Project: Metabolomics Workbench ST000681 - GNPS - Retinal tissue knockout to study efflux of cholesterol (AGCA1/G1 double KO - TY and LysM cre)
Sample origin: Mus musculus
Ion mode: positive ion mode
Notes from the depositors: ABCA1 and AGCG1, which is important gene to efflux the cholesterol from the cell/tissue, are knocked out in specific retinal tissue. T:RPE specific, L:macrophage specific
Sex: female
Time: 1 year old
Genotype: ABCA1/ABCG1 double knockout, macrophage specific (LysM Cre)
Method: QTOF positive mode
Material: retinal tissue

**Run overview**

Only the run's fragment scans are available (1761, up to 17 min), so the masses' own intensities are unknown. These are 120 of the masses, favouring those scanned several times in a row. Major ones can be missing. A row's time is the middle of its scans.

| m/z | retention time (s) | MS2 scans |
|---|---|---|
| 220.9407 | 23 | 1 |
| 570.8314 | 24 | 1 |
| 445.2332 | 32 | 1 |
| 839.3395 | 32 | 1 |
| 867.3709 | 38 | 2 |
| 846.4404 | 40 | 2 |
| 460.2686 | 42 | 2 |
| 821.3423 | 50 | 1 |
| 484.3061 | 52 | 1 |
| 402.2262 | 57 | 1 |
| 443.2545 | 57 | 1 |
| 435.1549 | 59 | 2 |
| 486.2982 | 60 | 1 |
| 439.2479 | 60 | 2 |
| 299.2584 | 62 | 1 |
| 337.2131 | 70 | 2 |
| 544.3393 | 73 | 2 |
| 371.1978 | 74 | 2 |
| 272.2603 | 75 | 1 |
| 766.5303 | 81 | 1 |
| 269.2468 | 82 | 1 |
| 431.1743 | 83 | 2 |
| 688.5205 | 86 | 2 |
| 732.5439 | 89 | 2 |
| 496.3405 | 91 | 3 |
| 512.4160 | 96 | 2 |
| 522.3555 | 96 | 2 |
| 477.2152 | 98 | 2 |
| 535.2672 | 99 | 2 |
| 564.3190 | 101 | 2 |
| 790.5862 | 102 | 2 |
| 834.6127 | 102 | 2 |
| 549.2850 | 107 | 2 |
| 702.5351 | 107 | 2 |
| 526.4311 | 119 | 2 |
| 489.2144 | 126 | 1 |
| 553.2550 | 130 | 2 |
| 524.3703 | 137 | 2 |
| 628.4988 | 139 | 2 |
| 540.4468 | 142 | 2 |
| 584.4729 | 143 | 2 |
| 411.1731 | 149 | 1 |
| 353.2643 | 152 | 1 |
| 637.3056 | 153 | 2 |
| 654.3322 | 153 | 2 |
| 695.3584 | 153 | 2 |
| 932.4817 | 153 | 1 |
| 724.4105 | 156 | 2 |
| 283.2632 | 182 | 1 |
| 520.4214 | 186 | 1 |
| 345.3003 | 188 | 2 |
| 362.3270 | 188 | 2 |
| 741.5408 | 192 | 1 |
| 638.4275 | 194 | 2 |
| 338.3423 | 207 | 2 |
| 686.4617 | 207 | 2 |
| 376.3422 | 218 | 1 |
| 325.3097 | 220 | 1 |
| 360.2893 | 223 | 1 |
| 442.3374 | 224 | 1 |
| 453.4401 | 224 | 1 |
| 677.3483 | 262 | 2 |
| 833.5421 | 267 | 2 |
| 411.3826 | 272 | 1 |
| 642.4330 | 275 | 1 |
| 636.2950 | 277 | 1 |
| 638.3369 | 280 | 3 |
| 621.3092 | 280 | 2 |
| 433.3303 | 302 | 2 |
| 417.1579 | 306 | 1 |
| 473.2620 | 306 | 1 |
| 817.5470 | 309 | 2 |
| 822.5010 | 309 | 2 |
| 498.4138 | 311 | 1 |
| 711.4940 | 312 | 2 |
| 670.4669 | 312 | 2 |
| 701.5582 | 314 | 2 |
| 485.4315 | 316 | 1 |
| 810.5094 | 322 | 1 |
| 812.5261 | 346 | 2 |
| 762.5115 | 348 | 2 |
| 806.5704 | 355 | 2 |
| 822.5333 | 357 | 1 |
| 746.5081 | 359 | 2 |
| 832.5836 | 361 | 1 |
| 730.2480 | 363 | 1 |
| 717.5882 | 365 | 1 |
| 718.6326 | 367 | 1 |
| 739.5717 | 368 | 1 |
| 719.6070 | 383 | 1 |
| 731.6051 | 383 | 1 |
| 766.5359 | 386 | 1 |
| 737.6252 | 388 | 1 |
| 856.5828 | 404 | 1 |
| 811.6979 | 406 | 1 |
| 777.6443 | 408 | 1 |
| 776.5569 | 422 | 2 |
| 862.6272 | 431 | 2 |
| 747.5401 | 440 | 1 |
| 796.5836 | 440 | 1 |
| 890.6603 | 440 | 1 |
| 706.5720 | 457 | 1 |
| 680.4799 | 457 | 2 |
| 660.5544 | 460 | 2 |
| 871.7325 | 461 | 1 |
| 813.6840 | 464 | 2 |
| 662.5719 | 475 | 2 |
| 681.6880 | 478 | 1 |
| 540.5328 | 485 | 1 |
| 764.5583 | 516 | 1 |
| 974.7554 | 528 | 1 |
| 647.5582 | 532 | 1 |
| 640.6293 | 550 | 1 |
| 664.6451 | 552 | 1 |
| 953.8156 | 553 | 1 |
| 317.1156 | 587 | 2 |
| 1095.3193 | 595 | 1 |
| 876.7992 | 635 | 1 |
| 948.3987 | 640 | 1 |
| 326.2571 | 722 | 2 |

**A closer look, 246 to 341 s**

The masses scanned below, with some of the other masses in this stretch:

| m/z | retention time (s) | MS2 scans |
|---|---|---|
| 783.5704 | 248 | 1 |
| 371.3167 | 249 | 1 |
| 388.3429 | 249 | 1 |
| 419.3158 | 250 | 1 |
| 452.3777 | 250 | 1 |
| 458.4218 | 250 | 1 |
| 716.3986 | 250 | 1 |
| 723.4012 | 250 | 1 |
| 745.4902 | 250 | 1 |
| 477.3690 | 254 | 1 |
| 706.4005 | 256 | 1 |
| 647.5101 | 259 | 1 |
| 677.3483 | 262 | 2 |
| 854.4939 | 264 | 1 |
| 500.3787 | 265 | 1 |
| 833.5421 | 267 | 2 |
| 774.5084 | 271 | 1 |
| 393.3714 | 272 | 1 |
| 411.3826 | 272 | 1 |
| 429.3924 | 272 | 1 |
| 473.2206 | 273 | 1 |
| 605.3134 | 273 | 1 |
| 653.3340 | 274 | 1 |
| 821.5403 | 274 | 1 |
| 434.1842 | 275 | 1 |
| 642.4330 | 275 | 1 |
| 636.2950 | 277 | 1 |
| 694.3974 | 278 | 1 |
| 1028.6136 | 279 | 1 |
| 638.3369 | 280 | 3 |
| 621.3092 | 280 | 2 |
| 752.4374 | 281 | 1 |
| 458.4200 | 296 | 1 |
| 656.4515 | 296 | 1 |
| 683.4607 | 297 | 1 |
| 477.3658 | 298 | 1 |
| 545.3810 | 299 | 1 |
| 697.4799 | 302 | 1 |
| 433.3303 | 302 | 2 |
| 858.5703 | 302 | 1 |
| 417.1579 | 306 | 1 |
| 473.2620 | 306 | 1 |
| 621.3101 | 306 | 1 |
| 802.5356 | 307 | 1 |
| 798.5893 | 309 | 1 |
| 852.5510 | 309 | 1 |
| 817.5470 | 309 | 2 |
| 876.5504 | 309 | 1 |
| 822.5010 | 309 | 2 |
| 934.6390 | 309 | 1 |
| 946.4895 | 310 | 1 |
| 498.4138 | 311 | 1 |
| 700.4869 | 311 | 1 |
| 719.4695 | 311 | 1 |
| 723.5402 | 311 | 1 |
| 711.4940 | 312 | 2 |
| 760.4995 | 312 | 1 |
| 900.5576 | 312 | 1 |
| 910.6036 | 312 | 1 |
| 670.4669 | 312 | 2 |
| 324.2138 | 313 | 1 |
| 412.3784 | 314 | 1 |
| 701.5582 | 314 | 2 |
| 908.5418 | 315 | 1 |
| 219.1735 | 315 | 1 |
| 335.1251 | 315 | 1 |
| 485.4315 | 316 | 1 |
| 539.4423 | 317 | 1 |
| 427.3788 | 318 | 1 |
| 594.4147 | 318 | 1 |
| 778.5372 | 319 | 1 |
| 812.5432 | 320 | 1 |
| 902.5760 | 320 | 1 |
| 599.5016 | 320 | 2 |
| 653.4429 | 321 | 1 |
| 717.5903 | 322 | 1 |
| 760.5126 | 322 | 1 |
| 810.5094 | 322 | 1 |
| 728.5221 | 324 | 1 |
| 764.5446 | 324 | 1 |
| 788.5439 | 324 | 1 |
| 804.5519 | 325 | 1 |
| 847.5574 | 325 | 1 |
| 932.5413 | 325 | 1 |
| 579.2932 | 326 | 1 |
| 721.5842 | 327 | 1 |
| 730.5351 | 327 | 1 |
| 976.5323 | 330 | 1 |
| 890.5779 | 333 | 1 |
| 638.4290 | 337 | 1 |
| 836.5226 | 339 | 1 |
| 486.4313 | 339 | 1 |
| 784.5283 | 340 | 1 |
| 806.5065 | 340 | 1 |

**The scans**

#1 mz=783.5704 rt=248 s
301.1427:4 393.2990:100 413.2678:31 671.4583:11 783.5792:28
C46H80NaO8+; most likely C46H80O8 as [M+Na]+. No structure assigned. (p = 0.83)

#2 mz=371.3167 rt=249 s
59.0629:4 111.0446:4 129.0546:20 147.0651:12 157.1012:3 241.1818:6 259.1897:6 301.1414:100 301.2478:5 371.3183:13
Ion formula probably C22H43O4+. This scan alone may not settle the call. Some main peaks are unassigned, so the spectrum may be mixed.

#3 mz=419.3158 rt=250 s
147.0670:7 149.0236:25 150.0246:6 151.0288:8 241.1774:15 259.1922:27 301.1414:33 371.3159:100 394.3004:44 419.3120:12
Ion formula probably C26H43O4+. This spectrum alone may not be enough to confirm it.

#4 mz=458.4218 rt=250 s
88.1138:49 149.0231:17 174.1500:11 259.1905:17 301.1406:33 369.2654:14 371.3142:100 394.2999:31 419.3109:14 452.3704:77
Ion formula probably C27H56NO4+. This scan alone may not settle the call. Some main peaks are unassigned, so the spectrum may be mixed.

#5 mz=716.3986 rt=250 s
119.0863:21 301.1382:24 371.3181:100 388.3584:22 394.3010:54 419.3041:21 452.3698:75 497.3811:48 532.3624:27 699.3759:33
Precursor loses NH3 to 699.3759. Low-mass fragments fit 119.0863 C9H11+.

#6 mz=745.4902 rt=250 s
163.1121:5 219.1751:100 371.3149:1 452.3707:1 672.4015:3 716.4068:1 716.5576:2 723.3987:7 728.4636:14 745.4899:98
[M+NH4]+ of C44H61N3O6; best candidate, uncertain: CC(C)(C)c1cc(Cn2c(=O)n(Cc3cc(C(C)(C)C)c(O)c(C(C)(C)C)c3)c(=O)n(Cc3cc(C(C)(C)C)c(O)c(C(C)(C)C)c3)c2=O)ccc1O. (p = 0.67).
Peaks: 163.1121 = C11H15O+; 219.1751 = C15H23O+; 728.4636 = C44H62N3O6+; 745.4899 = precursor
Candidates for C44H61N3O6 [M+NH4]+, with the chance of each: CC(C)(C)c1cc(Cn2c(=O)n(Cc3cc(C(C)(C)C)c(O)c(C(C)(C)C)c3)c(=O)n(Cc3cc(C(C)(C)C)c(O)c(C(C)(C)C)c3)c2=O)ccc1O: 0.67; none of these: 0.33

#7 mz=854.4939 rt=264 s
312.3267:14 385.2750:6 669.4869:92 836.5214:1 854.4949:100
Ion formula probably C48H73NO10P+. This scan alone may not settle the call.

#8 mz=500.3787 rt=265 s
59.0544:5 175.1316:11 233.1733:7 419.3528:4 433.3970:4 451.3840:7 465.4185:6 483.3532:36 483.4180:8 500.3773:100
Ion formula probably C24H54NO9+. This spectrum alone may not be enough to confirm it.

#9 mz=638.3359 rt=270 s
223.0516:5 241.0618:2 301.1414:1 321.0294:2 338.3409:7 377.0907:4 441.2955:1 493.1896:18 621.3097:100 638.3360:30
Precursor loses NH3 to 621.3097.

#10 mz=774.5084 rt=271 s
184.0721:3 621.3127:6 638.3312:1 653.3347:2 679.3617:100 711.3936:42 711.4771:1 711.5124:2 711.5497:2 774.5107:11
Ion formula probably C44H73NO8P+. This scan alone may not settle the call. Some main peaks are unassigned, so the spectrum may be mixed.

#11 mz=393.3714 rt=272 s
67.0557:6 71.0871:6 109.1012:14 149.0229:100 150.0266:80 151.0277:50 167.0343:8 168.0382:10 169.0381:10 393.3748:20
The ion is C26H49O2+. Another ion of the same compound would help confirm this. Some main peaks are unassigned, so the spectrum may be mixed.

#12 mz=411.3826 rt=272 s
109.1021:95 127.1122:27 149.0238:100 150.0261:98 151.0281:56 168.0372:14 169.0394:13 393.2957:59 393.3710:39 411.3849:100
C26H51O3+; most likely C26H50O3 as [M+H]+. No structure assigned.

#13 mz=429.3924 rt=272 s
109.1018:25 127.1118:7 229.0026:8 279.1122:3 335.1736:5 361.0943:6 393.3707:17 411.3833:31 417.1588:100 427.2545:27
Ion formula probably C26H53O4+. Some main peaks are unassigned, so the spectrum may be mixed.

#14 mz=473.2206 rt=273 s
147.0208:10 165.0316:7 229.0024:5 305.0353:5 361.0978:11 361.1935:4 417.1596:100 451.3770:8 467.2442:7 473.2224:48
Ranked ion formulas (unconfirmed): C23H39O6P2+ 0.20. Precursor loses C4H8 to 417.1596.

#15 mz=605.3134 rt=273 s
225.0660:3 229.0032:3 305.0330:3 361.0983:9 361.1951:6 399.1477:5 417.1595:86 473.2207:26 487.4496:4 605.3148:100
C33H51O6P2+; most likely C33H50O6P2 as [M+H]+. No structure assigned. (p = 0.73).
Peaks: 361.0983 = C15H23O6P2+; 361.1951 = C21H30O3P+; 399.1477 = C19H29O5P2+; 417.1595 = C19H31O6P2+; 473.2207 = C23H39O6P2+; 605.3148 = precursor

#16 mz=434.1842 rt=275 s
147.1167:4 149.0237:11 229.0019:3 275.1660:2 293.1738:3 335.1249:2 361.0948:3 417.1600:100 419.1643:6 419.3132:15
Ranked ion formulas (unconfirmed): C22H29ClN3O4+ 0.20; C19H34NO6P2+ 0.14. Precursor loses NH3 to 417.1600.

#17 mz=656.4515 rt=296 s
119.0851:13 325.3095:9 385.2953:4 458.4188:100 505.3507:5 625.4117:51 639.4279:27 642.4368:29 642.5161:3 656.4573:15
Ranked ion formulas (unconfirmed): C39H62NO7+ 0.70. Assuming C39H62NO7+: assigned product ions: 642.4368 C38H60NO7+, 639.4279 C39H59O7+, 625.4117 C38H57O7+, 505.3507 C30H49O6+, 458.4188 C27H56NO4+, 325.3095 C21H41O2+, 119.0851 C9H11+. Precursor loses NH3 to 639.4279, CH5N to 625.4117.

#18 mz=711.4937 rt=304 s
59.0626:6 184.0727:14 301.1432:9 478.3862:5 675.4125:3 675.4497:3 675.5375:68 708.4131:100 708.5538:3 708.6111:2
Ion formula probably C40H72O8P+. Another ion of the same compound would help confirm this. Some main peaks are unassigned, so the spectrum may be mixed.

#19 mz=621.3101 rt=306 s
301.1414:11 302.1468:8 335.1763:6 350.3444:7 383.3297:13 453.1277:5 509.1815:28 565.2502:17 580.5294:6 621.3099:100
Ion formula probably C33H51O7P2+. This spectrum alone may not be enough to confirm it.

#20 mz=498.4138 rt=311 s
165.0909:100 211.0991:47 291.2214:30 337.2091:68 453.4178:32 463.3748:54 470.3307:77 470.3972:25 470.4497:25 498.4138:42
No annotation.

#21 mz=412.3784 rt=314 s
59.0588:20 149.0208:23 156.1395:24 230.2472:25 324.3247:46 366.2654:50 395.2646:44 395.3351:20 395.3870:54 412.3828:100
Low-mass fragments fit 156.1395 C9H18NO+.

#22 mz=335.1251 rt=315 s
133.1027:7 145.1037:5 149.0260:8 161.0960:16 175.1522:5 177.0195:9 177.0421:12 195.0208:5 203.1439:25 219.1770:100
Ion formula probably C19H20NaO4+. Another ion of the same compound would help confirm this. Some main peaks are unassigned, so the spectrum may be mixed.

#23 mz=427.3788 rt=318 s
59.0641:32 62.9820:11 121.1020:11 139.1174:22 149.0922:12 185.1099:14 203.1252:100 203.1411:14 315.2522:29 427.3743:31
C26H51O4+; most likely C26H50O4 as [M+H]+. No structure assigned.

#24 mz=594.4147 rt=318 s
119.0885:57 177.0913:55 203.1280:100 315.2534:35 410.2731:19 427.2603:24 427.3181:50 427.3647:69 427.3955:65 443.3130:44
No confident match or formula.

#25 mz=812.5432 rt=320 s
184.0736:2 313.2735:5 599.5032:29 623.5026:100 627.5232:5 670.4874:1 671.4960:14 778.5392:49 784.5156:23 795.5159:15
The ion is C44H79NO10P+. (p = 0.92).
Peaks: 313.2735 = C19H37O3+; 599.5032 = C39H67O4+; 784.5156 = C42H75NO10P+; 795.5159 = C44H76O10P+

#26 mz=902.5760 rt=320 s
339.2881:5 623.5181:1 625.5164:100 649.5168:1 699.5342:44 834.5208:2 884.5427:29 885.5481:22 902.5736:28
phosphatidylinositol; PI 38:5; C47H81O13P; [M+NH4]+.
Peaks: 339.2881 = C21H39O3+; 699.5342 = C40H76O7P+; 884.5427 = C47H81O13P+•; 885.5481 = C47H82O13P+; 902.5736 = precursor

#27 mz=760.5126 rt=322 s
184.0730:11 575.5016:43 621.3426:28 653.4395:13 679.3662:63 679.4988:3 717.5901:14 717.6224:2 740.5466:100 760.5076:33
PS 34:2, C40H74NO10P, [M+H]+; phosphatidylserine by its class-specific fragments.
Peaks: 575.5016 = C37H67O4+; 653.4395 = C33H66O10P+; 760.5076 = precursor

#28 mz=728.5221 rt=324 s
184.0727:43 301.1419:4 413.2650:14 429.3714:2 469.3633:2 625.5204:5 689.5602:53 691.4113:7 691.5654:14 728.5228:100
PC 32:3, C40H74NO8P, [M+H]+; phosphatidylcholine by its class-specific fragments.
Peaks: 184.0727 = C5H15NO4P+; 301.1419 = C11H26O7P+; 413.2650 = C19H42O7P+; 728.5228 = precursor

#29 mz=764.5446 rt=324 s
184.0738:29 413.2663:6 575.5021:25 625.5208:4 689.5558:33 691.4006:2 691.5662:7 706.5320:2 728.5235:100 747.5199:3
Ion formula probably C40H79NO10P+. (p = 0.65).
Peaks: 184.0738 = C5H15NO4P+; 413.2663 = C19H42O7P+; 575.5021 = C37H67O4+; 728.5235 = C40H75NO8P+

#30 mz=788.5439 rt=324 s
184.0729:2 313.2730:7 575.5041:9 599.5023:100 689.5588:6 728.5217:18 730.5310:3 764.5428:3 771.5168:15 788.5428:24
Lipid: PG 36:4 (C42H75O10P, [M+NH4]+).
Peaks: 313.2730 = C19H37O3+; 575.5041 = C37H67O4+; 599.5023 = C39H67O4+; 728.5217 = C40H75NO8P+; 771.5168 = C42H76O10P+; 788.5428 = precursor

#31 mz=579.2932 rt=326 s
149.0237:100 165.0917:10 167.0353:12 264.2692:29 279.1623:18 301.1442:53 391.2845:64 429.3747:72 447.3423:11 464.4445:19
Ion formula probably C32H44NaO8+. Another ion of the same compound would help confirm this. (p = 0.51).
Peaks: 149.0237 = C8H5O3+; 165.0917 = C10H13O2+; 167.0353 = C8H7O4+; 301.1442 = C18H21O4+

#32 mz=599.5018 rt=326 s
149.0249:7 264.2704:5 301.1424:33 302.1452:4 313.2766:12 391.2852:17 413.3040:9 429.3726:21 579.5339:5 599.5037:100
Ion formula probably C39H67O4+.

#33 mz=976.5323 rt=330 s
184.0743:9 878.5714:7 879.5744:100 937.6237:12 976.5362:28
Ion formula probably C53H80NNaO12P+. Another ion of the same compound would help confirm this. Some main peaks are unassigned, so the spectrum may be mixed.

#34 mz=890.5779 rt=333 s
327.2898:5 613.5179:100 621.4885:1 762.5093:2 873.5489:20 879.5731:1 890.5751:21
Fragments are those of a phosphatidylinositol. Mass fits PI 37:4, C46H81O13P, as [M+NH4]+.
Peaks: 327.2898 = C20H39O3+; 613.5179 = C40H69O4+; 873.5489 = C46H82O13P+; 890.5751 = precursor

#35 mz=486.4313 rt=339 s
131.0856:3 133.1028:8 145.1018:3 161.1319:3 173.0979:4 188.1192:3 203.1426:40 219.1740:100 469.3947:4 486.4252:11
Ranked ion formulas (unconfirmed): C32H56NO2+ 0.76. Top candidate: [M+H]+ of C32H55NO2. Assuming C32H56NO2+: assigned product ions: 219.1740 C15H23O+, 203.1426 C14H19O+.

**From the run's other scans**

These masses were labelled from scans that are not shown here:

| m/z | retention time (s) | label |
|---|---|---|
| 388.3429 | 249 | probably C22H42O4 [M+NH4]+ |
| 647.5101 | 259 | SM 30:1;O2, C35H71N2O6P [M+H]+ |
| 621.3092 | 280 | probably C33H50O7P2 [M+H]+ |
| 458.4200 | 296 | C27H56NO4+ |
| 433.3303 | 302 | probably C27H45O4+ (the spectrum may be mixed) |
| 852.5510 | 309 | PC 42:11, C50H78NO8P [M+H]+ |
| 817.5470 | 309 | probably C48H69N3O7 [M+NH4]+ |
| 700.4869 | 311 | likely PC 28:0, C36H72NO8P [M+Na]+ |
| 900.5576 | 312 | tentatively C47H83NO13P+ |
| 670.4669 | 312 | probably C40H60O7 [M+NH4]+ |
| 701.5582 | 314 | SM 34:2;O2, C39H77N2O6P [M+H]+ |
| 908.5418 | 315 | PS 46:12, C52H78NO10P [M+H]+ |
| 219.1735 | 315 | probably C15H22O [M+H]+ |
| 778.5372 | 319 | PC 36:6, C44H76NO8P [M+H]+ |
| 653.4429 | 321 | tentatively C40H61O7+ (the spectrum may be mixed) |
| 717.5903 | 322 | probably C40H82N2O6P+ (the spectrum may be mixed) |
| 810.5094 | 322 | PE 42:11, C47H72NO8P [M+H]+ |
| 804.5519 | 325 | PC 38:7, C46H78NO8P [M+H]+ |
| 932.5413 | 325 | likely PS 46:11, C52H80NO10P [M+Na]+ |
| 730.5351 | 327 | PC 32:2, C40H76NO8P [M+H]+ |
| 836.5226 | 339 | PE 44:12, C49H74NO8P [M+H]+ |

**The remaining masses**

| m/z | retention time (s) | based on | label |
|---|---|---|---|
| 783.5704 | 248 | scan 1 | probably C46H80O8 [M+Na]+ |
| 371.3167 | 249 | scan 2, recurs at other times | tentatively C22H43O4+ (the spectrum may be mixed) (perhaps background, or a peak's tail) |
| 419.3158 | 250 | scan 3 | tentatively C26H43O4+ |
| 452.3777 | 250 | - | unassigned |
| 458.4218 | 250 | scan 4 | tentatively C27H56NO4+ (the spectrum may be mixed) |
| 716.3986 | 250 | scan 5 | unassigned |
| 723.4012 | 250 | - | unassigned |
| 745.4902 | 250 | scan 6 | tentatively CC(C)(C)c1cc(Cn2c(=O)n(Cc3cc(C(C)(C)C)c(O)c(C(C)(C)C)c3)c(=O)n(Cc3cc(C(C)(C)C)c(O)c(C(C)(C)C)c3)c2=O)ccc1O, C44H61N3O6 [M+NH4]+, usually a lab contaminant |
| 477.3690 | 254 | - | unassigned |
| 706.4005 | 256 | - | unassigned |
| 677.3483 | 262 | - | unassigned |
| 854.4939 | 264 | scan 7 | tentatively C48H73NO10P+ |
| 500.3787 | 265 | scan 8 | tentatively C24H54NO9+ |
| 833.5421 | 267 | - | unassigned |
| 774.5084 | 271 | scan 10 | tentatively C44H73NO8P+ (the spectrum may be mixed) |
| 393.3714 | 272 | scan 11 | probably C26H49O2+ (the spectrum may be mixed) |
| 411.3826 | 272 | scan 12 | probably C26H50O3 [M+H]+ |
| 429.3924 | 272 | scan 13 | tentatively C26H53O4+ (the spectrum may be mixed) |
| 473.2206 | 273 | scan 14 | unassigned |
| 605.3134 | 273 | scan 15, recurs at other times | probably C33H50O6P2 [M+H]+ (perhaps background, or a peak's tail) |
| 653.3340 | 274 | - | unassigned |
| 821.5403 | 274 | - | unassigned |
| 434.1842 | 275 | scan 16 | unassigned |
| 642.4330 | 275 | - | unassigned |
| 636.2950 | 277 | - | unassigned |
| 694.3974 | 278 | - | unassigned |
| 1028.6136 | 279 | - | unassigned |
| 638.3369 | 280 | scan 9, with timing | probably [M+NH4]+ of the molecule that gives 621.3092 (C33H50O7P2) |
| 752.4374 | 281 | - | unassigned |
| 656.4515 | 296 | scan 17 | unassigned |
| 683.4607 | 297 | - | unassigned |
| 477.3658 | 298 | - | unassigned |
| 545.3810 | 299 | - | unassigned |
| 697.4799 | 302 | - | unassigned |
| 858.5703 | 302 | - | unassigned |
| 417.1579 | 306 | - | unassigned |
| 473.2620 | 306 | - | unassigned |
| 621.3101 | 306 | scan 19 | tentatively C33H51O7P2+ |
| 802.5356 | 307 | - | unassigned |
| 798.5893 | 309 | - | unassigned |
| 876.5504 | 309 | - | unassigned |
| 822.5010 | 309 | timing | probably [M+Na]+ of the molecule that gives 817.5470 (C48H69N3O7) |
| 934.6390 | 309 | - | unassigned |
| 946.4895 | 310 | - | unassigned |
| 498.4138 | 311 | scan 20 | unassigned |
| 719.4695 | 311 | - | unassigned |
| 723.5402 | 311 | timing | probably [M+Na]+ of the molecule that gives 701.5582 (SM 34:2;O2) |
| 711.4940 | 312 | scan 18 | tentatively C40H72O8P+ (the spectrum may be mixed) |
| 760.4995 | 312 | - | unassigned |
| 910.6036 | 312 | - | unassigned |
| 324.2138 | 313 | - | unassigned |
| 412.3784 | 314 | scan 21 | unassigned |
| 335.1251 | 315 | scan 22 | tentatively C19H20NaO4+ (the spectrum may be mixed) |
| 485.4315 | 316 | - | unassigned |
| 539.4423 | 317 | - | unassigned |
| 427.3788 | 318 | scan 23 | probably C26H50O4 [M+H]+ |
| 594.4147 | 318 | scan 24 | unassigned |
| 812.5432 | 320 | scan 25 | C44H79NO10P+ |
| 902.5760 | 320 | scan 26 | PI 38:5, C47H81O13P [M+NH4]+ |
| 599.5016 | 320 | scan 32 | tentatively C39H67O4+ |
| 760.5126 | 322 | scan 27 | PS 34:2, C40H74NO10P [M+H]+ |
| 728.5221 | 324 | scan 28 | PC 32:3, C40H74NO8P [M+H]+ |
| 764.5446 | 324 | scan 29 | tentatively C40H79NO10P+ |
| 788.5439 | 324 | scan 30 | PG 36:4 or its isomer BMP, C42H75O10P [M+NH4]+ |
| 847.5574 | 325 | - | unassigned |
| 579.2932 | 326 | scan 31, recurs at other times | tentatively C32H44NaO8+ (perhaps background, or a peak's tail) |
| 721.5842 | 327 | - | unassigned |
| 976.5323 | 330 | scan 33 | tentatively C53H80NNaO12P+ (the spectrum may be mixed) |
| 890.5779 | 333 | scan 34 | PI 37:4, C46H81O13P [M+NH4]+ |
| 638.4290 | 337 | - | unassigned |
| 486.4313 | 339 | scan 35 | unassigned |
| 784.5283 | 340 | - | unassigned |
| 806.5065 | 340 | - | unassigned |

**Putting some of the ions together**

- At 280 s, 2 masses probably come from one molecule, C33H50O7P2: 621.3092 [M+H]+ and 638.3369 [M+NH4]+.
- At 309 s, 2 masses probably come from one molecule, C48H69N3O7: 817.5470 [M+NH4]+ and 822.5010 [M+Na]+.
- At 314 s, 2 masses probably come from one molecule, SM 34:2;O2 (C39H77N2O6P): 701.5582 [M+H]+ and 723.5402 [M+Na]+.